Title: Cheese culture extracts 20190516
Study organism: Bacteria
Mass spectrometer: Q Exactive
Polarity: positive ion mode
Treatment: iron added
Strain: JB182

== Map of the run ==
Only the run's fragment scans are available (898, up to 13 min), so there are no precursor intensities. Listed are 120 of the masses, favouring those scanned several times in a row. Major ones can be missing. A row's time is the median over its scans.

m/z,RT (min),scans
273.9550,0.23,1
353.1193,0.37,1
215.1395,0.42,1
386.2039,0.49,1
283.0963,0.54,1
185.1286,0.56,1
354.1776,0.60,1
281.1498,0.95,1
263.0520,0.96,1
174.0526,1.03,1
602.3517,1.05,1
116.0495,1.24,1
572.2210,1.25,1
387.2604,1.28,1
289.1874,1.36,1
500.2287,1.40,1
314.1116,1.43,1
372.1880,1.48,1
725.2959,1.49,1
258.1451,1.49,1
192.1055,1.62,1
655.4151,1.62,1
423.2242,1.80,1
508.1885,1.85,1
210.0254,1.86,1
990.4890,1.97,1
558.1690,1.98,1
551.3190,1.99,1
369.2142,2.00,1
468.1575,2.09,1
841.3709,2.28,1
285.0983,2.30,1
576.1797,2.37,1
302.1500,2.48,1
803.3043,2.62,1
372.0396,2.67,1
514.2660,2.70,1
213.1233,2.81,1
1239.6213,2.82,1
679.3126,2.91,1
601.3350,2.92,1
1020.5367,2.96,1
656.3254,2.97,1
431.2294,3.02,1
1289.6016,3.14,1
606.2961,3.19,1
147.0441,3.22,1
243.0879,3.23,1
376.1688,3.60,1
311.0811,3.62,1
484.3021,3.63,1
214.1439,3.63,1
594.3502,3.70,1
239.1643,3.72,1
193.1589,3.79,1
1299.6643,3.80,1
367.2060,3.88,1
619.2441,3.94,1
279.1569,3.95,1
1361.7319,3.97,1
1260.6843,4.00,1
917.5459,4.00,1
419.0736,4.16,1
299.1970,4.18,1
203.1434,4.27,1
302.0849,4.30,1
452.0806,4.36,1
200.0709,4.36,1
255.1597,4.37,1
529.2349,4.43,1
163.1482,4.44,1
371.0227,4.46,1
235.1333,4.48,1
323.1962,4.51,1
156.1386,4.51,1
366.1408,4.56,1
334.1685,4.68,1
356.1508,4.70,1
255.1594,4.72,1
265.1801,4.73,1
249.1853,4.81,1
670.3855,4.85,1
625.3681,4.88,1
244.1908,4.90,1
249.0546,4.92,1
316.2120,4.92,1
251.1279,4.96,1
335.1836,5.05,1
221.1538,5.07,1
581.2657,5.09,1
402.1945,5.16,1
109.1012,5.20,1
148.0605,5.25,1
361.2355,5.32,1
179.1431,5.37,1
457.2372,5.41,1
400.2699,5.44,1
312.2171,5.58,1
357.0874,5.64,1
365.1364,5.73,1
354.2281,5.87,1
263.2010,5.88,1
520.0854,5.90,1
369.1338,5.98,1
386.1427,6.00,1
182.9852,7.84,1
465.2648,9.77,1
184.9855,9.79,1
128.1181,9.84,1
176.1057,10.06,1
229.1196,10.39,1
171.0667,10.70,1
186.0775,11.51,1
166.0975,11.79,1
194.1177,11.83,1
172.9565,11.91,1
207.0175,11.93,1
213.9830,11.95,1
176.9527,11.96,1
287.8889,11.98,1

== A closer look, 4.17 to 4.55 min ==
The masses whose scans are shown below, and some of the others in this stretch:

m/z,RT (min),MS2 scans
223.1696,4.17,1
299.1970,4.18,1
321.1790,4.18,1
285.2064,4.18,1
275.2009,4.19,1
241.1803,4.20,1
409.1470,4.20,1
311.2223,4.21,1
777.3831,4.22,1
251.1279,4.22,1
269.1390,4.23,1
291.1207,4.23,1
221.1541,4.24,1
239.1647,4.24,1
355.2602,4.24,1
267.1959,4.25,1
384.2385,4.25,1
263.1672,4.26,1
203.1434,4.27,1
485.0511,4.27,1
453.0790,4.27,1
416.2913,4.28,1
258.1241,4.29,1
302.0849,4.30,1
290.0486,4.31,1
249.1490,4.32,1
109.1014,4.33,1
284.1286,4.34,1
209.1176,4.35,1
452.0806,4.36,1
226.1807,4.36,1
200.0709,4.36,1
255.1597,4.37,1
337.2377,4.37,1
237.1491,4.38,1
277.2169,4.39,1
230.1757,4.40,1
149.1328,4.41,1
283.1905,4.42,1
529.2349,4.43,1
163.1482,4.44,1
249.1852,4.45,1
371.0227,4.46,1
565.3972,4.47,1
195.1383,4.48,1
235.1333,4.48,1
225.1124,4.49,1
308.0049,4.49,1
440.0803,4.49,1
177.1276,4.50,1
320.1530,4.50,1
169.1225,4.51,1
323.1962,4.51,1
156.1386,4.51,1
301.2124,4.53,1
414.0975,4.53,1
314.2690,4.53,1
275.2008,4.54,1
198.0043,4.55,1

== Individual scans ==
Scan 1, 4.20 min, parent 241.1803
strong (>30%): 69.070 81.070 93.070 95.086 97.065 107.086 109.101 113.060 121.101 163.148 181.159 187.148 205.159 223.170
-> Ion formula C14H25O3+; adduct and structure open.
Assigned peaks:
- 223.170: C14H23O2+
- 205.159: C14H21O+
- 187.148: C14H19+
- 181.159: C12H21O+
- 163.148: C12H19+
- 121.101: C9H13+
- 113.060: C6H9O2+
- 109.101: C8H13+
- 107.086: C8H11+
- 97.065: C6H9O+
- 95.086: C7H11+
- 93.070: C7H9+
- 81.070: C6H9+
- 69.070: C5H9+

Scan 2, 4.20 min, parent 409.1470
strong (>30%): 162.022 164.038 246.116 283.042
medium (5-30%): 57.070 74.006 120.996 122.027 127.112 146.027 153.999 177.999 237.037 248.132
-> C16H29N2O6S2+; most likely C16H28N2O6S2 as [M+H]+. No structure assigned. Likely class: Carboxylic acids and derivatives.
Candidates for C16H28N2O6S2 [M+H]+, with the chance of each:
- CCCCCCCC(=O)NC(CSSCC(NC(C)=O)C(=O)O)C(=O)O (in silico), p=22%
- none of these, p=78%
Assigned peaks:
- 283.042: C8H15N2O5S2+
- 248.132: C11H22NO3S+
- 246.116: C11H20NO3S+
- 237.037: C7H13N2O3S2+
- 177.999: C5H8NO2S2+
- 164.038: C5H10NO3S+
- 162.022: C5H8NO3S+
- 153.999: C3H8NO2S2+
- 146.027: C5H8NO2S+
- 127.112: C8H15O+
- 122.027: C3H8NO2S+
- 120.996: C3H5O3S+
- 74.006: C2H4NS+
- 57.070: C4H9+

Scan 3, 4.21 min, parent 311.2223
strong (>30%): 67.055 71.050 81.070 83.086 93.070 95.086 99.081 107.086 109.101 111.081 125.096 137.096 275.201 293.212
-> Ion formula C18H31O4+; adduct and structure open.
Assigned peaks:
- 293.212: C18H29O3+
- 275.201: C18H27O2+
- 137.096: C9H13O+
- 125.096: C8H13O+
- 111.081: C7H11O+
- 109.101: C8H13+
- 107.086: C8H11+
- 99.081: C6H11O+
- 95.086: C7H11+
- 93.070: C7H9+
- 83.086: C6H11+
- 81.070: C6H9+
- 71.050: C4H7O+
- 67.055: C5H7+

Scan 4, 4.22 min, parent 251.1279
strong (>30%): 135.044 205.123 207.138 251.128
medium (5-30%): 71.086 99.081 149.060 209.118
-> Ion formula C14H19O4+; adduct and structure open.
Assigned peaks:
- 251.128: precursor
- 209.118: C12H17O3+
- 207.138: C13H19O2+
- 205.123: C13H17O2+
- 149.060: C9H9O2+
- 135.044: C8H7O2+
- 99.081: C6H11O+
- 71.086: C5H11+

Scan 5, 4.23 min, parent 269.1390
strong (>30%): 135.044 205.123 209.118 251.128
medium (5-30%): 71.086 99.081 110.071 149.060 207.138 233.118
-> Ion formula C14H21O5+; adduct and structure open.
Assigned peaks:
- 251.128: C14H19O4+
- 233.118: C14H17O3+
- 209.118: C12H17O3+
- 207.138: C13H19O2+
- 205.123: C13H17O2+
- 149.060: C9H9O2+
- 135.044: C8H7O2+
- 99.081: C6H11O+
- 71.086: C5H11+

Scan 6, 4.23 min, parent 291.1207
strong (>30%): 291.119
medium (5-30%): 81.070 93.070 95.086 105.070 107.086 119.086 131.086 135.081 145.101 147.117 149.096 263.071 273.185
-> C14H20NaO5+; most likely C14H20O5 as [M+Na]+. No structure assigned.
Assigned peaks:
- 291.119: precursor
- 149.096: C10H13O+
- 147.117: C11H15+
- 145.101: C11H13+
- 135.081: C9H11O+
- 131.086: C10H11+
- 119.086: C9H11+
- 107.086: C8H11+
- 105.070: C8H9+
- 95.086: C7H11+
- 93.070: C7H9+
- 81.070: C6H9+

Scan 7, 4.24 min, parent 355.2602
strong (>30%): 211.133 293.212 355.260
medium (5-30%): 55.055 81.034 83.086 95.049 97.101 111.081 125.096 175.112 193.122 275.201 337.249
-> Best formula C19H34N2O4 as [M+H]+; not identified further.
Assigned peaks:
- 355.260: precursor
- 337.249: C19H33N2O3+
- 293.212: C18H29O3+
- 275.201: C18H27O2+
- 211.133: C12H19O3+
- 193.122: C12H17O2+
- 175.112: C12H15O+
- 125.096: C8H13O+
- 111.081: C7H11O+
- 97.101: C7H13+
- 95.049: C6H7O+
- 83.086: C6H11+
- 81.034: C5H5O+
- 55.055: C4H7+

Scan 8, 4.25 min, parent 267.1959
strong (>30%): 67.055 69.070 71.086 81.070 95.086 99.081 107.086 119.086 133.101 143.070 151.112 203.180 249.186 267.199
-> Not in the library, but it fragments like FA 18:3;O offset by -28.0313 = -C2H4. That gives C16H26O3 ([M+H]+). Treat the relationship as a lead only.
Assigned peaks:
- 267.199: precursor
- 249.186: C16H25O2+
- 151.112: C10H15O+
- 133.101: C10H13+
- 119.086: C9H11+
- 107.086: C8H11+
- 99.081: C6H11O+
- 95.086: C7H11+
- 81.070: C6H9+
- 71.086: C5H11+
- 69.070: C5H9+
- 67.055: C5H7+

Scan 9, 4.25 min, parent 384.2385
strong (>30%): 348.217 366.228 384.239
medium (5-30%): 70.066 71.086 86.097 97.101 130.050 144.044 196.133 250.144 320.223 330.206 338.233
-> Ion formula C20H34NO6+; adduct and structure open.
Assigned peaks:
- 384.239: precursor
- 366.228: C20H32NO5+
- 348.217: C20H30NO4+
- 338.233: C19H32NO4+
- 330.206: C20H28NO3+
- 320.223: C19H30NO3+
- 250.144: C14H20NO3+
- 196.133: C11H18NO2+
- 144.044: C9H6NO+
- 130.050: C5H8NO3+
- 97.101: C7H13+
- 86.097: C5H12N+
- 71.086: C5H11+
- 70.066: C4H8N+

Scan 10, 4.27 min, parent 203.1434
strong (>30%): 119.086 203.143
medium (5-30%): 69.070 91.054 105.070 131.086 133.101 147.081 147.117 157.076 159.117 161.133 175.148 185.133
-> Ion formula C14H19O+; adduct and structure open.
Assigned peaks:
- 203.143: precursor
- 185.133: C14H17+
- 175.148: C13H19+
- 161.133: C12H17+
- 159.117: C12H15+
- 147.117: C11H15+
- 147.081: C10H11O+
- 133.101: C10H13+
- 131.086: C10H11+
- 119.086: C9H11+
- 105.070: C8H9+
- 91.054: C7H7+
- 69.070: C5H9+

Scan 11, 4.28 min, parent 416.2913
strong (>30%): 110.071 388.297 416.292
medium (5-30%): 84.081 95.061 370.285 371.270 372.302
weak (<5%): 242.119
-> Ion formula C24H38N3O3+; adduct and structure open.
Assigned peaks:
- 416.292: precursor
- 388.297: C23H38N3O2+
- 372.302: C23H38N3O+
- 371.270: C23H35N2O2+
- 370.285: C23H36N3O+
- 242.119: C15H16NO2+
- 110.071: C5H8N3+
- 95.061: C5H7N2+
- 84.081: C5H10N+

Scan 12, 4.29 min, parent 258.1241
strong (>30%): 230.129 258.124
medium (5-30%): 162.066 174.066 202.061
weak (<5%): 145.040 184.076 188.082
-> C14H16N3O2+; most likely C14H15N3O2 as [M+H]+. No structure assigned. Likely class: Diazanaphthalenes.
Assigned peaks:
- 258.124: precursor
- 230.129: C13H16N3O+
- 202.061: C10H8N3O2+
- 188.082: C10H10N3O+
- 184.076: C12H10NO+
- 174.066: C9H8N3O+
- 162.066: C8H8N3O+
- 145.040: C8H5N2O+

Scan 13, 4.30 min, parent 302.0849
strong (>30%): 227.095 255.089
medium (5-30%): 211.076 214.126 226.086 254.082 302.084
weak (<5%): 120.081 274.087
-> Best formula C16H15NO3S as [M+H]+; not identified further.
Assigned peaks:
- 302.084: precursor
- 255.089: C15H13NO3+•
- 254.082: C15H12NO3+
- 227.095: C14H13NO2+•
- 226.086: C14H12NO2+
- 211.076: C14H11O2+
- 120.081: C8H10N+

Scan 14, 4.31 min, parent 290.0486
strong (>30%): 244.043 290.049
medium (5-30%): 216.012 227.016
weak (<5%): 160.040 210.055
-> C14H12NO4S+; most likely C14H11NO4S as [M+H]+. No structure assigned.
Assigned peaks:
- 290.049: precursor
- 244.043: C13H10NO2S+
- 227.016: C13H7O2S+
- 216.012: C11H6NO2S+
- 210.055: C13H8NO2+
- 160.040: C9H6NO2+

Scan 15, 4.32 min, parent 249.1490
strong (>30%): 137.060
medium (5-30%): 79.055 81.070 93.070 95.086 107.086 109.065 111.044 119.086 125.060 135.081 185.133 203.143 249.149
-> C15H21O3+; most likely C15H20O3 as [M+H]+. No structure assigned.
Assigned peaks:
- 249.149: precursor
- 203.143: C14H19O+
- 185.133: C14H17+
- 137.060: C8H9O2+
- 135.081: C9H11O+
- 125.060: C7H9O2+
- 119.086: C9H11+
- 111.044: C6H7O2+
- 109.065: C7H9O+
- 107.086: C8H11+
- 95.086: C7H11+
- 93.070: C7H9+
- 81.070: C6H9+
- 79.055: C6H7+

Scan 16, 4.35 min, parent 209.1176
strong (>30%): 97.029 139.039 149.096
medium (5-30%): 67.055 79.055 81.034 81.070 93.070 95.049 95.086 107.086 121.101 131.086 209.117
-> Ion formula C12H17O3+; adduct and structure open.
Assigned peaks:
- 209.117: precursor
- 149.096: C10H13O+
- 139.039: C7H7O3+
- 131.086: C10H11+
- 121.101: C9H13+
- 107.086: C8H11+
- 97.029: C5H5O2+
- 95.086: C7H11+
- 95.049: C6H7O+
- 93.070: C7H9+
- 81.070: C6H9+
- 81.034: C5H5O+
- 79.055: C6H7+
- 67.055: C5H7+

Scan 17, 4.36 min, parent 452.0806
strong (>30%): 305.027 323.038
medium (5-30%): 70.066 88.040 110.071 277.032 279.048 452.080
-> Neutral losses: C5H7NO3 to 323.038. Small ions: 110.071 C5H8N3+, 88.040 C3H6NO2+, 70.066 C4H8N+.

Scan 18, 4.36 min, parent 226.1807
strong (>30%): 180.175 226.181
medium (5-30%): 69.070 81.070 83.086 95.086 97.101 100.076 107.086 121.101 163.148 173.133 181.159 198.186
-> Ion formula C13H24NO2+; adduct and structure open.
Candidates, with the chance of each:
- 13-amino-13-oxotridecanoic acid, NC(=O)CCCCCCCCCCCC(=O)O as [M+H-H2O]+ (in silico), p=9%
- azacyclotetradecane-2,14-dione, O=C1CCCCCCCCCCCC(=O)N1 as [M+H]+, p=3%
- 12-(methylamino)-12-oxododecanoic acid, CNC(=O)CCCCCCCCCCC(=O)O as [M+H-H2O]+, p=3%
- none of these, p=85%
Assigned peaks:
- 226.181: precursor
- 198.186: C12H24NO+
- 181.159: C12H21O+
- 180.175: C12H22N+
- 173.133: C13H17+
- 163.148: C12H19+
- 121.101: C9H13+
- 107.086: C8H11+
- 100.076: C5H10NO+
- 97.101: C7H13+
- 95.086: C7H11+
- 83.086: C6H11+
- 81.070: C6H9+
- 69.070: C5H9+

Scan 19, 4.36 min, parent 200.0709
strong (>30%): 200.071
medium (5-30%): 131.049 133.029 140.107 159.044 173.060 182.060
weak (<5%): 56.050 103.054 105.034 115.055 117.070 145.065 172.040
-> Ion formula C12H10NO2+; adduct and structure open.
Assigned peaks:
- 200.071: precursor
- 182.060: C12H8NO+
- 173.060: C11H9O2+
- 172.040: C10H6NO2+
- 159.044: C10H7O2+
- 145.065: C10H9O+
- 133.029: C8H5O2+
- 131.049: C9H7O+
- 117.070: C9H9+
- 115.055: C9H7+
- 105.034: C7H5O+
- 103.054: C8H7+

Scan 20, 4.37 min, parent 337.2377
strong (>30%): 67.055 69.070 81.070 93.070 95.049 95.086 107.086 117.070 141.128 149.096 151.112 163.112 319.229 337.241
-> Small ions: 163.112 C11H15O+, 151.112 C10H15O+, 149.096 C10H13O+, 141.128 C9H17O+, 117.070 C9H9+, 107.086 C8H11+, 95.086 C7H11+, 95.049 C6H7O+, 93.070 C7H9+, 81.070 C6H9+, 69.070 C5H9+, 67.055 C5H7+.

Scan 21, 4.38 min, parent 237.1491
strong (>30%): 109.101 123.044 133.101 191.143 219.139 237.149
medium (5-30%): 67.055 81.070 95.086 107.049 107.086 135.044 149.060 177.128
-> Ion formula C14H21O3+; adduct and structure open.
Assigned peaks:
- 237.149: precursor
- 219.139: C14H19O2+
- 191.143: C13H19O+
- 177.128: C12H17O+
- 149.060: C9H9O2+
- 135.044: C8H7O2+
- 133.101: C10H13+
- 123.044: C7H7O2+
- 109.101: C8H13+
- 107.086: C8H11+
- 107.049: C7H7O+
- 95.086: C7H11+
- 81.070: C6H9+
- 67.055: C5H7+

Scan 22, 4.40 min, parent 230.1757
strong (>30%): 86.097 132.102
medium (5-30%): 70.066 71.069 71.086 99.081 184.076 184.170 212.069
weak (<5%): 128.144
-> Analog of Leu-C7:0 (CCCCCCC(=O)NC(CC(C)C)C(=O)O); mass difference -14.0157, -CH2. Formula C12H23NO3, [M+H]+. Suggests one CH2 fewer (demethylated form or lower homolog). The scaffold is a hypothesis.
Assigned peaks:
- 184.170: C11H22NO+
- 132.102: C6H14NO2+
- 99.081: C6H11O+
- 86.097: C5H12N+
- 71.086: C5H11+

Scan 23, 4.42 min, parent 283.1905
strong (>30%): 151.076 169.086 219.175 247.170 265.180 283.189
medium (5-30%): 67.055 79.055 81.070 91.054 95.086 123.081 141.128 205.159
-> C16H27O4+; most likely C16H26O4 as [M+H]+. No structure assigned.
Assigned peaks:
- 283.189: precursor
- 265.180: C16H25O3+
- 247.170: C16H23O2+
- 219.175: C15H23O+
- 205.159: C14H21O+
- 169.086: C9H13O3+
- 151.076: C9H11O2+
- 141.128: C9H17O+
- 123.081: C8H11O+
- 95.086: C7H11+
- 91.054: C7H7+
- 81.070: C6H9+
- 79.055: C6H7+
- 67.055: C5H7+

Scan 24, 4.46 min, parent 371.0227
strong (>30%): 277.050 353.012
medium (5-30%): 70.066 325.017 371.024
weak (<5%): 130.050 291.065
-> Ranked ion formulas (unconfirmed): C10H17N2O7P2S+ 0.11. Neutral losses: H2O to 353.012, CH2O2 to 325.017. Small ions: 70.066 C4H8N+.

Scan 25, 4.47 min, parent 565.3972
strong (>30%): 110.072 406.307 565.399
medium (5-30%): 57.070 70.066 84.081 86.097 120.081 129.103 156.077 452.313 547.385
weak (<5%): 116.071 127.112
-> C30H53N4O6+; most likely C30H52N4O6 as [M+H]+. No structure assigned.
Assigned peaks:
- 565.399: precursor
- 547.385: C30H51N4O5+
- 452.313: C24H42N3O5+
- 406.307: C23H40N3O3+
- 156.077: C6H10N3O2+
- 129.103: C6H13N2O+
- 127.112: C8H15O+
- 120.081: C8H10N+
- 116.071: C5H10NO2+
- 110.072: C5H8N3+
- 86.097: C5H12N+
- 84.081: C5H10N+
- 70.066: C4H8N+
- 57.070: C4H9+

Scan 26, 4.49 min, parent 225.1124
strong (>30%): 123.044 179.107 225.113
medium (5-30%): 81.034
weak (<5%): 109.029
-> C12H17O4+; most likely C12H16O4 as [M+H]+. No structure assigned.
Assigned peaks:
- 225.113: precursor
- 179.107: C11H15O2+
- 123.044: C7H7O2+
- 109.029: C6H5O2+
- 81.034: C5H5O+

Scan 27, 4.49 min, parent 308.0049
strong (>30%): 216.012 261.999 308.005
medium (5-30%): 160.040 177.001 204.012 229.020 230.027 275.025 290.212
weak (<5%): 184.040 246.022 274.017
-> C13H10NO4S2+; most likely C13H9NO4S2 as [M+H]+. No structure assigned.
Assigned peaks:
- 308.005: precursor
- 275.025: C13H9NO4S+•
- 274.017: C13H8NO4S+
- 261.999: C12H8NO2S2+
- 246.022: C12H8NO3S+
- 230.027: C12H8NO2S+
- 229.020: C12H7NO2S+•
- 216.012: C11H6NO2S+
- 204.012: C10H6NO2S+
- 184.040: C11H6NO2+
- 177.001: C9H5O2S+
- 160.040: C9H6NO2+

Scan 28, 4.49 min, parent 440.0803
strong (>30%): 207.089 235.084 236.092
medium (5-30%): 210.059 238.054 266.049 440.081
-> Ranked ion formulas (unconfirmed): C22H18NO7S+ 0.89. The first would be C22H17NO7S as [M+H]+. Assuming C22H18NO7S+: peaks explained: 266.049 C12H12NO4S+, 238.054 C11H12NO3S+, 210.059 C10H12NO2S+.

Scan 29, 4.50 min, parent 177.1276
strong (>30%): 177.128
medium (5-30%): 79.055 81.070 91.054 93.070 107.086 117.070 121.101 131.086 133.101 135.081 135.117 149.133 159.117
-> Ion formula C12H17O+; adduct and structure open.
Assigned peaks:
- 177.128: precursor
- 159.117: C12H15+
- 149.133: C11H17+
- 135.117: C10H15+
- 135.081: C9H11O+
- 133.101: C10H13+
- 131.086: C10H11+
- 121.101: C9H13+
- 117.070: C9H9+
- 107.086: C8H11+
- 93.070: C7H9+
- 91.054: C7H7+
- 81.070: C6H9+
- 79.055: C6H7+

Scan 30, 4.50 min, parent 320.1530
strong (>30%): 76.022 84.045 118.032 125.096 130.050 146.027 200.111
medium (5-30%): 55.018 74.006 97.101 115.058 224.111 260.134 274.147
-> C14H26NO5S+; most likely C14H25NO5S as [M+H]+. No structure assigned. Likely class: Carboxylic acids and derivatives.
Candidates for C14H25NO5S [M+H]+, with the chance of each:
- CCCCCC(CC(=O)OC)SCC(NC(C)=O)C(=O)O (in silico), p=14%
- CCCCCC1OC(O)CC1SCC(NC(C)=O)C(=O)O, p=13%
- CCCCCC(O)C(CC=O)SCC(NC(C)=O)C(=O)O, p=7%
- none of these, p=66%
Assigned peaks:
- 274.147: C13H24NO3S+
- 224.111: C12H18NOS+
- 200.111: C10H18NOS+
- 146.027: C5H8NO2S+
- 130.050: C5H8NO3+
- 125.096: C8H13O+
- 118.032: C4H8NOS+
- 115.058: C6H11S+
- 97.101: C7H13+
- 84.045: C4H6NO+
- 76.022: C2H6NS+
- 74.006: C2H4NS+
- 55.018: C3H3O+

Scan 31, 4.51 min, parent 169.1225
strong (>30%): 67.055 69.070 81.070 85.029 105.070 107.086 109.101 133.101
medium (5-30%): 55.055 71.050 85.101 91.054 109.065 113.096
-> Ion formula C10H17O2+; adduct and structure open.
Assigned peaks:
- 133.101: C10H13+
- 113.096: C7H13O+
- 109.101: C8H13+
- 109.065: C7H9O+
- 107.086: C8H11+
- 105.070: C8H9+
- 91.054: C7H7+
- 85.101: C6H13+
- 85.029: C4H5O2+
- 81.070: C6H9+
- 71.050: C4H7O+
- 69.070: C5H9+
- 67.055: C5H7+
- 55.055: C4H7+

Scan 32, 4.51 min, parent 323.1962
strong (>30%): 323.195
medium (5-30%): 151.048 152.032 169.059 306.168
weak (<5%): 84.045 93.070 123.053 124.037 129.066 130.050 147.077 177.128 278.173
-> C15H28N2NaO4+; most likely C15H28N2O4 as [M+Na]+. No structure assigned. Likely class: Carboxylic acids and derivatives.
Assigned peaks:
- 323.195: precursor
- 306.168: C15H25NNaO4+
- 278.173: C14H25NNaO3+
- 177.128: C12H17O+
- 169.059: C5H10N2NaO3+
- 152.032: C5H7NNaO3+
- 151.048: C5H8N2NaO2+
- 147.077: C5H11N2O3+
- 130.050: C5H8NO3+
- 129.066: C5H9N2O2+
- 124.037: C4H7NNaO2+
- 123.053: C4H8N2NaO+
- 93.070: C7H9+
- 84.045: C4H6NO+

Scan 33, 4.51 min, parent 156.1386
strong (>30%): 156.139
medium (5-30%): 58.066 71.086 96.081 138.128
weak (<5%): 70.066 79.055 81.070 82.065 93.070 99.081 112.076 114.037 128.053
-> Tentatively 2-aminonon-2-en-4-one, CCCCCC(=O)C=C(C)N (C9H17NO, [M+H]+).
Candidates for C9H17NO [M+H]+, with the chance of each:
- 2-aminonon-2-en-4-one, CCCCCC(=O)C=C(C)N, p=58%
- 2-imino-7-methyloctan-4-one, CC(=N)CC(=O)CCC(C)C, p=12%
- none of these, p=30%
Assigned peaks:
- 156.139: precursor
- 138.128: C9H16N+
- 112.076: C6H10NO+
- 99.081: C6H11O+
- 96.081: C6H10N+
- 93.070: C7H9+
- 82.065: C5H8N+
- 81.070: C6H9+
- 79.055: C6H7+
- 71.086: C5H11+
- 70.066: C4H8N+
- 58.066: C3H8N+

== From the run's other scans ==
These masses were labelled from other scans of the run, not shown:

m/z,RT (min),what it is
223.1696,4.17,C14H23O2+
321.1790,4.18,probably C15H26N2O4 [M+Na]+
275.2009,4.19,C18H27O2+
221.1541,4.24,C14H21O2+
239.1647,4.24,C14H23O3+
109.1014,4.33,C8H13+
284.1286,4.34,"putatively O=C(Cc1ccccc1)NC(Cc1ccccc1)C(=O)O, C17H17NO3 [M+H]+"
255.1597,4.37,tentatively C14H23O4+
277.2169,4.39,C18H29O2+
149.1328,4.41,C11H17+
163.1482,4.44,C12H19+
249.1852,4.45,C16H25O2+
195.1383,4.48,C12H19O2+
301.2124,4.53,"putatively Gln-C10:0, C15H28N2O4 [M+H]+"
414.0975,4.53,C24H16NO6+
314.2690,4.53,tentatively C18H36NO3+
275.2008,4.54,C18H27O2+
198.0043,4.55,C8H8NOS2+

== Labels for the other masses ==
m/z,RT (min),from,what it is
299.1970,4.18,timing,probably [M+H]+ of the molecule that gives 321.1790 (C15H26N2O4)
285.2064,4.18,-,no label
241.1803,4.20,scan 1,C14H25O3+
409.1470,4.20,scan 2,probably C16H28N2O6S2 [M+H]+
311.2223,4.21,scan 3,C18H31O4+
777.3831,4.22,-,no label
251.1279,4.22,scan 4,C14H19O4+
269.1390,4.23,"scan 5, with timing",probably [M+H]+ of the molecule that gives 291.1207 (C14H20O5)
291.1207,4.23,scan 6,probably C14H20O5 [M+Na]+
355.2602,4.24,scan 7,probably C19H34N2O4 [M+H]+
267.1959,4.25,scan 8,probably C16H26O3 [M+H]+
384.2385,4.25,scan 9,C20H34NO6+
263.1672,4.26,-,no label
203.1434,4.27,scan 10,C14H19O+
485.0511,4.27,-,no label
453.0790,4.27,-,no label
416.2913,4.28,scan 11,C24H38N3O3+
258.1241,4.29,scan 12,probably C14H15N3O2 [M+H]+
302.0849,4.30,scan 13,probably C16H15NO3S [M+H]+
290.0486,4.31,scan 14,probably C14H11NO4S [M+H]+
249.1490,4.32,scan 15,probably C15H20O3 [M+H]+
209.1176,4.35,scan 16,C12H17O3+
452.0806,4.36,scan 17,no label
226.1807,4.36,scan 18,C13H24NO2+
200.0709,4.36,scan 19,C12H10NO2+
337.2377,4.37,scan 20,no label
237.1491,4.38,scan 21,C14H21O3+
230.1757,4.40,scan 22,probably C12H23NO3 [M+H]+
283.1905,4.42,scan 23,probably C16H26O4 [M+H]+
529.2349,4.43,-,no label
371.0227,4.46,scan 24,no label
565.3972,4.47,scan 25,probably C30H52N4O6 [M+H]+
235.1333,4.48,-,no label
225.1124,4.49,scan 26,probably C12H16O4 [M+H]+
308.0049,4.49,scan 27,probably C13H9NO4S2 [M+H]+
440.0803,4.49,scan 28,no label
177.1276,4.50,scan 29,C12H17O+
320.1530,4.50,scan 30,probably C14H25NO5S [M+H]+
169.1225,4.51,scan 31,C10H17O2+
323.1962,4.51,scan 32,probably C15H28N2O4 [M+Na]+
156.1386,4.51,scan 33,"tentatively 2-aminonon-2-en-4-one, C9H17NO [M+H]+"

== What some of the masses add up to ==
- At 4.18 min, 2 masses probably come from one molecule, C15H26N2O4: 321.1790 [M+Na]+ and 299.1970 [M+H]+.
- At 4.23 min, 2 masses probably come from one molecule, C14H20O5: 291.1207 [M+Na]+ and 269.1390 [M+H]+.